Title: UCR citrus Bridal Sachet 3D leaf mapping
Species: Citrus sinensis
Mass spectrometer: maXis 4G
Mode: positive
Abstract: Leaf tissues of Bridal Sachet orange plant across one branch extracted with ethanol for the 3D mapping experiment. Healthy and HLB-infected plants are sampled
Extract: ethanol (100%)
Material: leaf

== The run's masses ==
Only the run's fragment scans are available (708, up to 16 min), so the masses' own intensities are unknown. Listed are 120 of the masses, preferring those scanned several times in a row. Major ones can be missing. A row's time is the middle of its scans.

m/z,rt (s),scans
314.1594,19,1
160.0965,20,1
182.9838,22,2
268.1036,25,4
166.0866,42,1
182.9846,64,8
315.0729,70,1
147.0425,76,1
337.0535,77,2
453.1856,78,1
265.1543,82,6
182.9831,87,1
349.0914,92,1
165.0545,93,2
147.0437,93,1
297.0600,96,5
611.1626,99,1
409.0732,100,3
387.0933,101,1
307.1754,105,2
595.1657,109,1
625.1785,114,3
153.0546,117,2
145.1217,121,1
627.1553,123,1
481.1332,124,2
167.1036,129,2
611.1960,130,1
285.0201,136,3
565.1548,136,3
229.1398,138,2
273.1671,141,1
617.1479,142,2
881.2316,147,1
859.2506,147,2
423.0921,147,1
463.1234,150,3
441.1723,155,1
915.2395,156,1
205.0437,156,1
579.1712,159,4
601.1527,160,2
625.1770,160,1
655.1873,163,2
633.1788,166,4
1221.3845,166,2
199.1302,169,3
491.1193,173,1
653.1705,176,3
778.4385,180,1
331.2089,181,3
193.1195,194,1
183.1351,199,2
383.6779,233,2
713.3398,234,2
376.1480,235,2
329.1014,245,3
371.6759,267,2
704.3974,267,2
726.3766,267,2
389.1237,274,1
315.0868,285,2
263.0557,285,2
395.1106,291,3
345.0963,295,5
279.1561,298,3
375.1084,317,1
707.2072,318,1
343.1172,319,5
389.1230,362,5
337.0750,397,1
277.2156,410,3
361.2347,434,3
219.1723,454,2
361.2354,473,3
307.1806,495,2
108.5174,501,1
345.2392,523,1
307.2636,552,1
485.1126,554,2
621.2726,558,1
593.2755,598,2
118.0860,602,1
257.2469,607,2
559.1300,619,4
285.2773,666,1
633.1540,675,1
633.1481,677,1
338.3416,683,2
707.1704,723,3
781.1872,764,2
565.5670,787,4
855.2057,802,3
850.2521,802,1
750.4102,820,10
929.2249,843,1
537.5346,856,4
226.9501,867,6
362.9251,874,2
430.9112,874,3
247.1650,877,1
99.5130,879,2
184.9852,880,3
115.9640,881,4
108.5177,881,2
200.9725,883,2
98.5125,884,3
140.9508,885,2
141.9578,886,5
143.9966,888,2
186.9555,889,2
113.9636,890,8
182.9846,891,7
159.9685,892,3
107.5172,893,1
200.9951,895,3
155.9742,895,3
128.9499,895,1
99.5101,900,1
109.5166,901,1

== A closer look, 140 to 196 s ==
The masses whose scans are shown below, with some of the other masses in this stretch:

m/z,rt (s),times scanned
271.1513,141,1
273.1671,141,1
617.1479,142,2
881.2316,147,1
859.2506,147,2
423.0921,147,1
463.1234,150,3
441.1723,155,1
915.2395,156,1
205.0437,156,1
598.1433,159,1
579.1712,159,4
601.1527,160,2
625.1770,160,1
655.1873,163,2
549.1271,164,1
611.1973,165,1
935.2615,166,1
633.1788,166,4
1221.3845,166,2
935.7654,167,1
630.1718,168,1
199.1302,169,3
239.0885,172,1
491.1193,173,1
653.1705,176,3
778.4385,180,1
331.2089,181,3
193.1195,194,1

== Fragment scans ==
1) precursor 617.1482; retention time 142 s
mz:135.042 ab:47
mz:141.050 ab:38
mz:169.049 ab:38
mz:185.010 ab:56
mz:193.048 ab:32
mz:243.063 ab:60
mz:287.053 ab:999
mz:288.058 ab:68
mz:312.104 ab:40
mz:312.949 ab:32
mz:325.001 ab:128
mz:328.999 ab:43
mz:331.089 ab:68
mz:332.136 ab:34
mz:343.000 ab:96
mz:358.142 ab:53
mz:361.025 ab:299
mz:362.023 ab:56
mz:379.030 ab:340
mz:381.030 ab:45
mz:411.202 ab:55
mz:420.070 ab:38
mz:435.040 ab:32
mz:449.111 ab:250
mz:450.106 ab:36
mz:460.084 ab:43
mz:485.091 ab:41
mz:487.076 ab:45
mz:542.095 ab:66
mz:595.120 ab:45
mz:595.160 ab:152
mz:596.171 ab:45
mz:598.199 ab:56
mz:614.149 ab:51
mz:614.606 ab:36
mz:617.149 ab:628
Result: Best ion formula, uncertain: C27H30NaO15+. A better scan would help confirm this.
Peak assignments:
328.999 C8H9O14+
361.025 C9H13O15+
379.030 C16H11O11+
617.149 C27H30NaO15+ (precursor)

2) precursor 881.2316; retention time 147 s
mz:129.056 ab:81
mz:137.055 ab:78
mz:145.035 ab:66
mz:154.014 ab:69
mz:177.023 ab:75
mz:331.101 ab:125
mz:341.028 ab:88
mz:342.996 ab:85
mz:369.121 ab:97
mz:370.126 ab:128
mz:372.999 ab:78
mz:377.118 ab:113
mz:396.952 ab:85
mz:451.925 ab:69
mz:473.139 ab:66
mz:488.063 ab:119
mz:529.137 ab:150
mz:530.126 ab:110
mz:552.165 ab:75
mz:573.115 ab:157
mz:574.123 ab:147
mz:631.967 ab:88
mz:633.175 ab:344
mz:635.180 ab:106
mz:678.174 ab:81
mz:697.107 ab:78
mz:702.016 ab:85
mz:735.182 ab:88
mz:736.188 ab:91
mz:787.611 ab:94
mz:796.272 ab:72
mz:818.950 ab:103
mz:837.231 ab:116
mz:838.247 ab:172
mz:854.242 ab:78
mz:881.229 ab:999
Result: Best ion formula, uncertain: C37H46NaO23+. Another ion of the same compound would help confirm this.

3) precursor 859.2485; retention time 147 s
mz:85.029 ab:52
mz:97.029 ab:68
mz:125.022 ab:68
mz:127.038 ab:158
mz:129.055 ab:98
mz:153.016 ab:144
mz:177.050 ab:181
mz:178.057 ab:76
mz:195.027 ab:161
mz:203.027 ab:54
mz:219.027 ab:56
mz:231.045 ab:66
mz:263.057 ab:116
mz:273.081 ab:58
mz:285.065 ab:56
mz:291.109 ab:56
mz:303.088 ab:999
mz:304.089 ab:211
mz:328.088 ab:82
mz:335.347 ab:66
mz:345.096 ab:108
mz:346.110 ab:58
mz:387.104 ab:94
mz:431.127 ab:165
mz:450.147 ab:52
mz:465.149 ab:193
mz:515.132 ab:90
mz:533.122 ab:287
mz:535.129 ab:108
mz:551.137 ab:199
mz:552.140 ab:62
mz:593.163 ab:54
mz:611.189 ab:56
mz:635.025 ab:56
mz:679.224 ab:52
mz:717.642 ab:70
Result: Best ion formula, uncertain: C37H47O23+. Likely class: Flavonoids.
Peak assignments:
85.029 C4H5O2+
97.029 C5H5O2+
125.022 C6H5O3+
127.038 C6H7O3+
129.055 C6H9O3+
153.016 C7H5O4+
195.027 C9H7O5+
219.027 C11H7O5+
273.081 C8H17O10+
291.109 C12H19O8+
303.088 C16H15O6+
345.096 C18H17O7+
431.127 C29H19O4+
551.137 C25H27O14+
611.189 C28H35O15+

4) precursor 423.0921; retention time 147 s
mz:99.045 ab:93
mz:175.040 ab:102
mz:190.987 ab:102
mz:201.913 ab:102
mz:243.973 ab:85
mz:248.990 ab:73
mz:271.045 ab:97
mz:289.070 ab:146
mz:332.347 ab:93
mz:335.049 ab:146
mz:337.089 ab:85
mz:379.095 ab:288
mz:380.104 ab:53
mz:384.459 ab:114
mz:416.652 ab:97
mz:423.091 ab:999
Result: Best ion formula, uncertain: C17H20NaO11+. A better scan would help confirm this.

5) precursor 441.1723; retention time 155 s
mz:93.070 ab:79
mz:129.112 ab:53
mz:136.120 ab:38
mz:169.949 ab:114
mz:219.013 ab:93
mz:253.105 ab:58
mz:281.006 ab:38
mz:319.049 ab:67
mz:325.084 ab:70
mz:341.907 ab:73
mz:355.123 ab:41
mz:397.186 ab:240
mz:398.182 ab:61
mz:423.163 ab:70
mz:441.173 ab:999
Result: Best ion formula, uncertain: C19H30NaO10+. A better scan would help confirm this.

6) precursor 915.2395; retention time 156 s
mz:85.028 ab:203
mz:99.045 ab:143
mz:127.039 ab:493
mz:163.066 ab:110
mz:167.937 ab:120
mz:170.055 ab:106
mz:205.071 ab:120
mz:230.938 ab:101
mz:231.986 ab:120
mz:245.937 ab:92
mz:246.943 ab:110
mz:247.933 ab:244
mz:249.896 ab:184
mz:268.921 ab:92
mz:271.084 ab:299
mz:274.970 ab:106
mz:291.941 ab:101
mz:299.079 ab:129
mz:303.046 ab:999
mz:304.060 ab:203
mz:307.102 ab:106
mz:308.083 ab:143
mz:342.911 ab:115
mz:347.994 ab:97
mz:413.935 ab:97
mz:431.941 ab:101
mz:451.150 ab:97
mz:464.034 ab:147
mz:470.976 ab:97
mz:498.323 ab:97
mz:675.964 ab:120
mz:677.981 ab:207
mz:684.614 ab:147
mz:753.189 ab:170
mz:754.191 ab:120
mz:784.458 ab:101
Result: Best ion formula, uncertain: C39H47O25+.
Peak assignments:
85.028 C4H5O2+
127.039 C6H7O3+
205.071 C8H13O6+
303.046 C15H11O7+
307.102 C12H19O9+

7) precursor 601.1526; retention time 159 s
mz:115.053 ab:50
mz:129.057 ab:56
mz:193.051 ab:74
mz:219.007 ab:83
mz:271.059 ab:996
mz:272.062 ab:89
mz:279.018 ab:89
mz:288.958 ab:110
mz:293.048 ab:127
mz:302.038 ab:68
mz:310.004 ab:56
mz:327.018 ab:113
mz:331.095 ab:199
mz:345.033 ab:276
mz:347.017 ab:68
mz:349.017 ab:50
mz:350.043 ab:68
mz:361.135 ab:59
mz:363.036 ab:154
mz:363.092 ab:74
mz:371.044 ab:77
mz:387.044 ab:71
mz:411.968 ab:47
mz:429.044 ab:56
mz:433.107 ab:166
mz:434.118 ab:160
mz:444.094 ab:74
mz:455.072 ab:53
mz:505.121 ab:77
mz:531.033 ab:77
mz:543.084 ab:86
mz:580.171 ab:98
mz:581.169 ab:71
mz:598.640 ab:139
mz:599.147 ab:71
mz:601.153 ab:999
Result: Best ion formula, uncertain: C27H30NaO14+.
Peak assignments:
115.053 C9H7+
345.033 C18H10NaO6+
363.036 C16H11O10+
363.092 C14H19O11+

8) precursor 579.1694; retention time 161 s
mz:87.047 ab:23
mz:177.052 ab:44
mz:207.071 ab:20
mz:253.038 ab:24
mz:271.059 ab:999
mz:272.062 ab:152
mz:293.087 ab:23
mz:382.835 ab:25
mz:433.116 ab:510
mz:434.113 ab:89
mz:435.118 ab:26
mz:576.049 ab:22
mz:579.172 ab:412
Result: Tentatively Rhoifolin, CC1OC(OC2C(Oc3cc(O)c4c(=O)cc(-c5ccc(O)cc5)oc4c3)OC(CO)C(O)C2O)C(O)C(O)C1O or a related isomer (C27H30O14, [M+H]+). Likely class: Flavonoids. A better scan would help confirm this.
Structure candidates for C27H30O14 [M+H]+, most likely first:
Rhoifolin, CC1OC(OC2C(Oc3cc(O)c4c(=O)cc(-c5ccc(O)cc5)oc4c3)OC(CO)C(O)C2O)C(O)C(O)C1O 0.12
CC1OC(OC2C(Oc3c(O)cc4oc(-c5ccccc5)cc(=O)c4c3O)OC(CO)C(O)C2O)C(O)C(O)C1O 0.04
Isorhoifolin, CC1OC(OCC2OC(Oc3cc(O)c4c(=O)cc(-c5ccc(O)cc5)oc4c3)C(O)C(O)C2O)C(O)C(O)C1O 0.03
other 0.81
Peak assignments:
271.059 C15H11O5+
579.172 C27H31O14+ (precursor)

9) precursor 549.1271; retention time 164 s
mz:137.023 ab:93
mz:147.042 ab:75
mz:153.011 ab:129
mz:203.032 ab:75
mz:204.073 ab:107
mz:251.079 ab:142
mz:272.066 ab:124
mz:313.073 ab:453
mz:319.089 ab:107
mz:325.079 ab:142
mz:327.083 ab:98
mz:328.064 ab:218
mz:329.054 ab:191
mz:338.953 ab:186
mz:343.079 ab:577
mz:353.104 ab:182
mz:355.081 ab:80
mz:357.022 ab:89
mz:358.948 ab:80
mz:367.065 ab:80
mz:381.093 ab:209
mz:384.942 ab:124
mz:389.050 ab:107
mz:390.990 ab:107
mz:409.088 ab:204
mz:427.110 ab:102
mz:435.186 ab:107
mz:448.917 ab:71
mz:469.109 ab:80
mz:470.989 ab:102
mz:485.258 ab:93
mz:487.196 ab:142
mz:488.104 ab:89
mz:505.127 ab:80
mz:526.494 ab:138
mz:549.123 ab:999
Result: C25H25O14+; most likely C25H24O14 as [M+H]+. No structure assigned. A better scan would help confirm this.
Peak assignments:
137.023 C7H5O3+
147.042 C9H7O2+
203.032 C11H7O4+
313.073 C10H17O11+
325.079 C11H17O11+
327.083 C18H15O6+
343.079 C18H15O7+
355.081 C19H15O7+ loss of C6H10O7
357.022 C17H9O9+ loss of C8H16O5
367.065 C16H15O10+ loss of C9H10O4
381.093 C21H17O7+ loss of C4H8O7
389.050 C18H13O10+ loss of C7H12O4
409.088 C22H17O8+ loss of C3H8O6
469.109 C24H21O10+ loss of CH4O4
549.123 C25H25O14+ (precursor)

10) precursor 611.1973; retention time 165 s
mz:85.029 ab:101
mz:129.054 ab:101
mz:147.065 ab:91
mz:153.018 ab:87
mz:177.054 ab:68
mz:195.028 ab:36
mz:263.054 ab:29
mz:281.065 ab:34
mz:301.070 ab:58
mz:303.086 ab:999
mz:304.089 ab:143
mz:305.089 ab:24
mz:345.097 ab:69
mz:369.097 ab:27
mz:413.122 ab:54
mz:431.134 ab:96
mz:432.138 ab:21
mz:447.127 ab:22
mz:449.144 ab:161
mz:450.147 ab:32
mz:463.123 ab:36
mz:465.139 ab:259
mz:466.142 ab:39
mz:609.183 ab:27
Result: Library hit: Hesperidin; C28H34O15; [M+H]+; COc1ccc(C2CC(=O)c3c(O)cc(OC4OC(COC5OC(C)C(O)C(O)C5O)C(O)C(O)C4O)cc3O2)cc1O. Stereochemistry is not determined.
Peak assignments:
85.029 C4H5O2+
129.054 C6H9O3+
147.065 C6H11O4+
153.018 C7H5O4+
177.054 C10H9O3+
195.028 C9H7O5+
263.054 C13H11O6+
303.086 C16H15O6+
345.097 C18H17O7+
369.097 C20H17O7+
413.122 C22H21O8+ loss of C6H14O7
431.134 C22H23O9+ loss of C6H12O6
447.127 C22H23O10+ loss of C6H12O5
449.144 C22H25O10+ loss of C6H10O5
465.139 C22H25O11+ loss of C6H10O4

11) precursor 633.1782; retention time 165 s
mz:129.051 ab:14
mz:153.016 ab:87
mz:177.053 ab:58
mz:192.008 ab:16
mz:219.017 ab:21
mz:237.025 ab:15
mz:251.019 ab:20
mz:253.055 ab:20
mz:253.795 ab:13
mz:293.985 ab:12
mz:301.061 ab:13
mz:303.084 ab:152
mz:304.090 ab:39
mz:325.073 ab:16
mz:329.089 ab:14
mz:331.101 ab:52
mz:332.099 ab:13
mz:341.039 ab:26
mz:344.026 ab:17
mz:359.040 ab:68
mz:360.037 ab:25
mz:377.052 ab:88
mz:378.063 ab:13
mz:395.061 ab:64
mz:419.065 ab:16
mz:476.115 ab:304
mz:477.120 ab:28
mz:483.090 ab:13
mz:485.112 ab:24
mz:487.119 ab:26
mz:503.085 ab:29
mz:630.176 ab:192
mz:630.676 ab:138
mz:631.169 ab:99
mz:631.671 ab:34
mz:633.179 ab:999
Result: Comes out with scan 10, and together they fit one molecule, C28H34O15, as [M+H]+ there and [M+Na]+ here. From this scan alone: [M+Na]+ of C28H34O15; probably COc1cc(C2CC(=O)c3c(O)cc(OC4OC(CO)C(O)C(O)C4OC4OC(C)C(O)C(O)C4O)cc3O2)ccc1O or a near isomer.
Peak assignments:
129.051 C4H10NaO3+
237.025 C7H9O9+
251.019 C11H7O7+
253.055 C8H13O9+
483.090 C22H20NaO11+ loss of C6H14O4
487.119 C22H24NaO11+ loss of C6H10O4
633.179 C28H34NaO15+ (precursor)

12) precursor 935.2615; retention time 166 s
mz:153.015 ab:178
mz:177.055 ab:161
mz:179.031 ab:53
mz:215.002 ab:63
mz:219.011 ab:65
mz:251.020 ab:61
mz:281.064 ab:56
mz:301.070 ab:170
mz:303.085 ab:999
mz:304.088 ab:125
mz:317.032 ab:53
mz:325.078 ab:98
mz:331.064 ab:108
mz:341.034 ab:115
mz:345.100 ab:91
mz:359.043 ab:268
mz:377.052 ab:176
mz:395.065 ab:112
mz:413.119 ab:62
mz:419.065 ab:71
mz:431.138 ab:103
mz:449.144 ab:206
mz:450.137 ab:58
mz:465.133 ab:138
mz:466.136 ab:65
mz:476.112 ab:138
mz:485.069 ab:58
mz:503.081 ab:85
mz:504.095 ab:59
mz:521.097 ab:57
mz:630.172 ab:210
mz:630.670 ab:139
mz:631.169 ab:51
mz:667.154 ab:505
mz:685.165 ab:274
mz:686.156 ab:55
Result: Best ion formula, uncertain: C39H51O26+.
Peak assignments:
177.055 C10H9O3+
219.011 C7H7O8+
251.020 C11H7O7+
281.064 C13H13O7+
301.070 C16H13O6+
303.085 C16H15O6+
317.032 C8H13O13+
325.078 C11H17O11+
331.064 C13H15O10+
341.034 C10H13O13+
345.100 C11H21O12+
359.043 C10H15O14+
395.065 C10H19O16+
465.133 C29H21O6+
485.069 C23H17O12+
521.097 C16H25O19+

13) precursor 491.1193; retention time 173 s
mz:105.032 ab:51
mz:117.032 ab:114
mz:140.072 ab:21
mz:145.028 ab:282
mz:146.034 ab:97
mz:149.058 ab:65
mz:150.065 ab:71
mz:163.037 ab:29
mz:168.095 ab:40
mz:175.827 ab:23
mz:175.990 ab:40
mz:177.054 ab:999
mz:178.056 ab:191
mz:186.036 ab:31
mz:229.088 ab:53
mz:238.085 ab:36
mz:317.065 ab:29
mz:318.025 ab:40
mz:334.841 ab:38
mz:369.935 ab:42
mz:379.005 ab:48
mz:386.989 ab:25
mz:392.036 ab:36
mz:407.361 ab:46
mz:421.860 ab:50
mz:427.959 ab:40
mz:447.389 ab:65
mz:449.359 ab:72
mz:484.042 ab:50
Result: Best ion formula, uncertain: C23H23O12+. A better scan would help confirm this.
Peak assignments:
105.032 C7H5O+
117.032 C8H5O+
145.028 C9H5O2+
149.058 C9H9O2+
177.054 C10H9O3+

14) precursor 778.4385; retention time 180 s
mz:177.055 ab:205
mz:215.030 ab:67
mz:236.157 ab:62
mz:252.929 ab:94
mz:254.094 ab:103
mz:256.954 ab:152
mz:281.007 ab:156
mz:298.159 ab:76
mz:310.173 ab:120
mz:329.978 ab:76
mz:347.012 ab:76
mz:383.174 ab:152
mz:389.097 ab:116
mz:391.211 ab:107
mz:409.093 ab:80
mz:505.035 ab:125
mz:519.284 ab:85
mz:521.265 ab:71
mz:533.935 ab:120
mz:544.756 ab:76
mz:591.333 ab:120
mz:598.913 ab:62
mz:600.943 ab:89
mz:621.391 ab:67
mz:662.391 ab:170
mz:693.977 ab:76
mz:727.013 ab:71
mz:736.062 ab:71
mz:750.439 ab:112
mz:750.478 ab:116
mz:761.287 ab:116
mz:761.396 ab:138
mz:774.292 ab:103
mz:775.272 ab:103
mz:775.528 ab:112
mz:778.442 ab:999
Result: Best ion formula, uncertain: C32H69NNaO18+. Another ion of the same compound would help confirm this.
Peak assignments:
177.055 C10H9O3+
591.333 C29H51O12+
662.391 C29H60NO15+
778.442 C32H69NNaO18+ (precursor)

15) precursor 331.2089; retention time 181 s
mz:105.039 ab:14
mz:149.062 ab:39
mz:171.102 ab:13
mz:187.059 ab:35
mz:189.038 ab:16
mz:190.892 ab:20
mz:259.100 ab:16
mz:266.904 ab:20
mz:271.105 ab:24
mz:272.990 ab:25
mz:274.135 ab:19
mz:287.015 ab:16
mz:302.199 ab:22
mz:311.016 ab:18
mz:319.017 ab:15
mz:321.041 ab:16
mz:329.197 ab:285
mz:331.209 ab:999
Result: Composition C15H32NaO6+; not identified further. Another ion of the same compound would help confirm this.

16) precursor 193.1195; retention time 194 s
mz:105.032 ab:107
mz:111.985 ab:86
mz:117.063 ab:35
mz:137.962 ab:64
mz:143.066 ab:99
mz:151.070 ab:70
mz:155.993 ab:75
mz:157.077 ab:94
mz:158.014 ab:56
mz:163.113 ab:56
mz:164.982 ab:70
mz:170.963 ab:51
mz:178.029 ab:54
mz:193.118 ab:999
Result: Composition C10H18NaO2+; not identified further. Another ion of the same compound would help confirm this.

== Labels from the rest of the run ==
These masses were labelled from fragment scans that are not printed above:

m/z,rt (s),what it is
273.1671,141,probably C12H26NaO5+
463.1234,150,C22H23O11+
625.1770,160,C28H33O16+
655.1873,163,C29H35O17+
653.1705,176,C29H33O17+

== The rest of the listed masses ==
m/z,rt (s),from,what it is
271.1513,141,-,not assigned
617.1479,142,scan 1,tentatively C27H30NaO15+
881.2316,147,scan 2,tentatively C37H46NaO23+
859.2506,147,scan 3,tentatively C37H47O23+
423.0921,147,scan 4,tentatively C17H20NaO11+
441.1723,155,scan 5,tentatively C19H30NaO10+
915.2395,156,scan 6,tentatively C39H47O25+
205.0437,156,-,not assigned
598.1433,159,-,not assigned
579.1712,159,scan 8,"tentatively Rhoifolin or an isomer, C27H30O14 [M+H]+"
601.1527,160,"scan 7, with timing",probably [M+Na]+ of the molecule that gives 579.1712 (tentatively Rhoifolin or an isomer)
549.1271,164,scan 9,probably C25H24O14 [M+H]+
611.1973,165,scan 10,"putatively Hesperidin or an isomer, C28H34O15 [M+H]+"
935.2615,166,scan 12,tentatively C39H51O26+
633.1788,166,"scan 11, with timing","likely COc1cc(C2CC(=O)c3c(O)cc(OC4OC(CO)C(O)C(O)C4OC4OC(C)C(O)C(O)C4O)cc3O2)ccc1O or an isomer, C28H34O15 [M+Na]+, though it may just be [M+Na]+ of the molecule that gives 611.1973 (putatively Hesperidin or an isomer)"
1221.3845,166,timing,probably [2M+H]+ of the molecule that gives 611.1973 (putatively Hesperidin or an isomer)
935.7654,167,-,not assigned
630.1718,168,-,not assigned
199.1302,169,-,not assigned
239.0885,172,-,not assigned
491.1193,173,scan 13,tentatively C23H23O12+
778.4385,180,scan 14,tentatively C32H69NNaO18+
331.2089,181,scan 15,probably C15H32NaO6+
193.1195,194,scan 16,probably C10H18NaO2+

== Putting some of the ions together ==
- At 159 s, 2 masses probably come from one molecule, tentatively Rhoifolin or an isomer (C27H30O14): 579.1712 [M+H]+ and 601.1527 [M+Na]+.
- At 165 s, 2 masses probably come from one molecule, putatively Hesperidin or an isomer (C28H34O15): 611.1973 [M+H]+ and 1221.3845 [2M+H]+.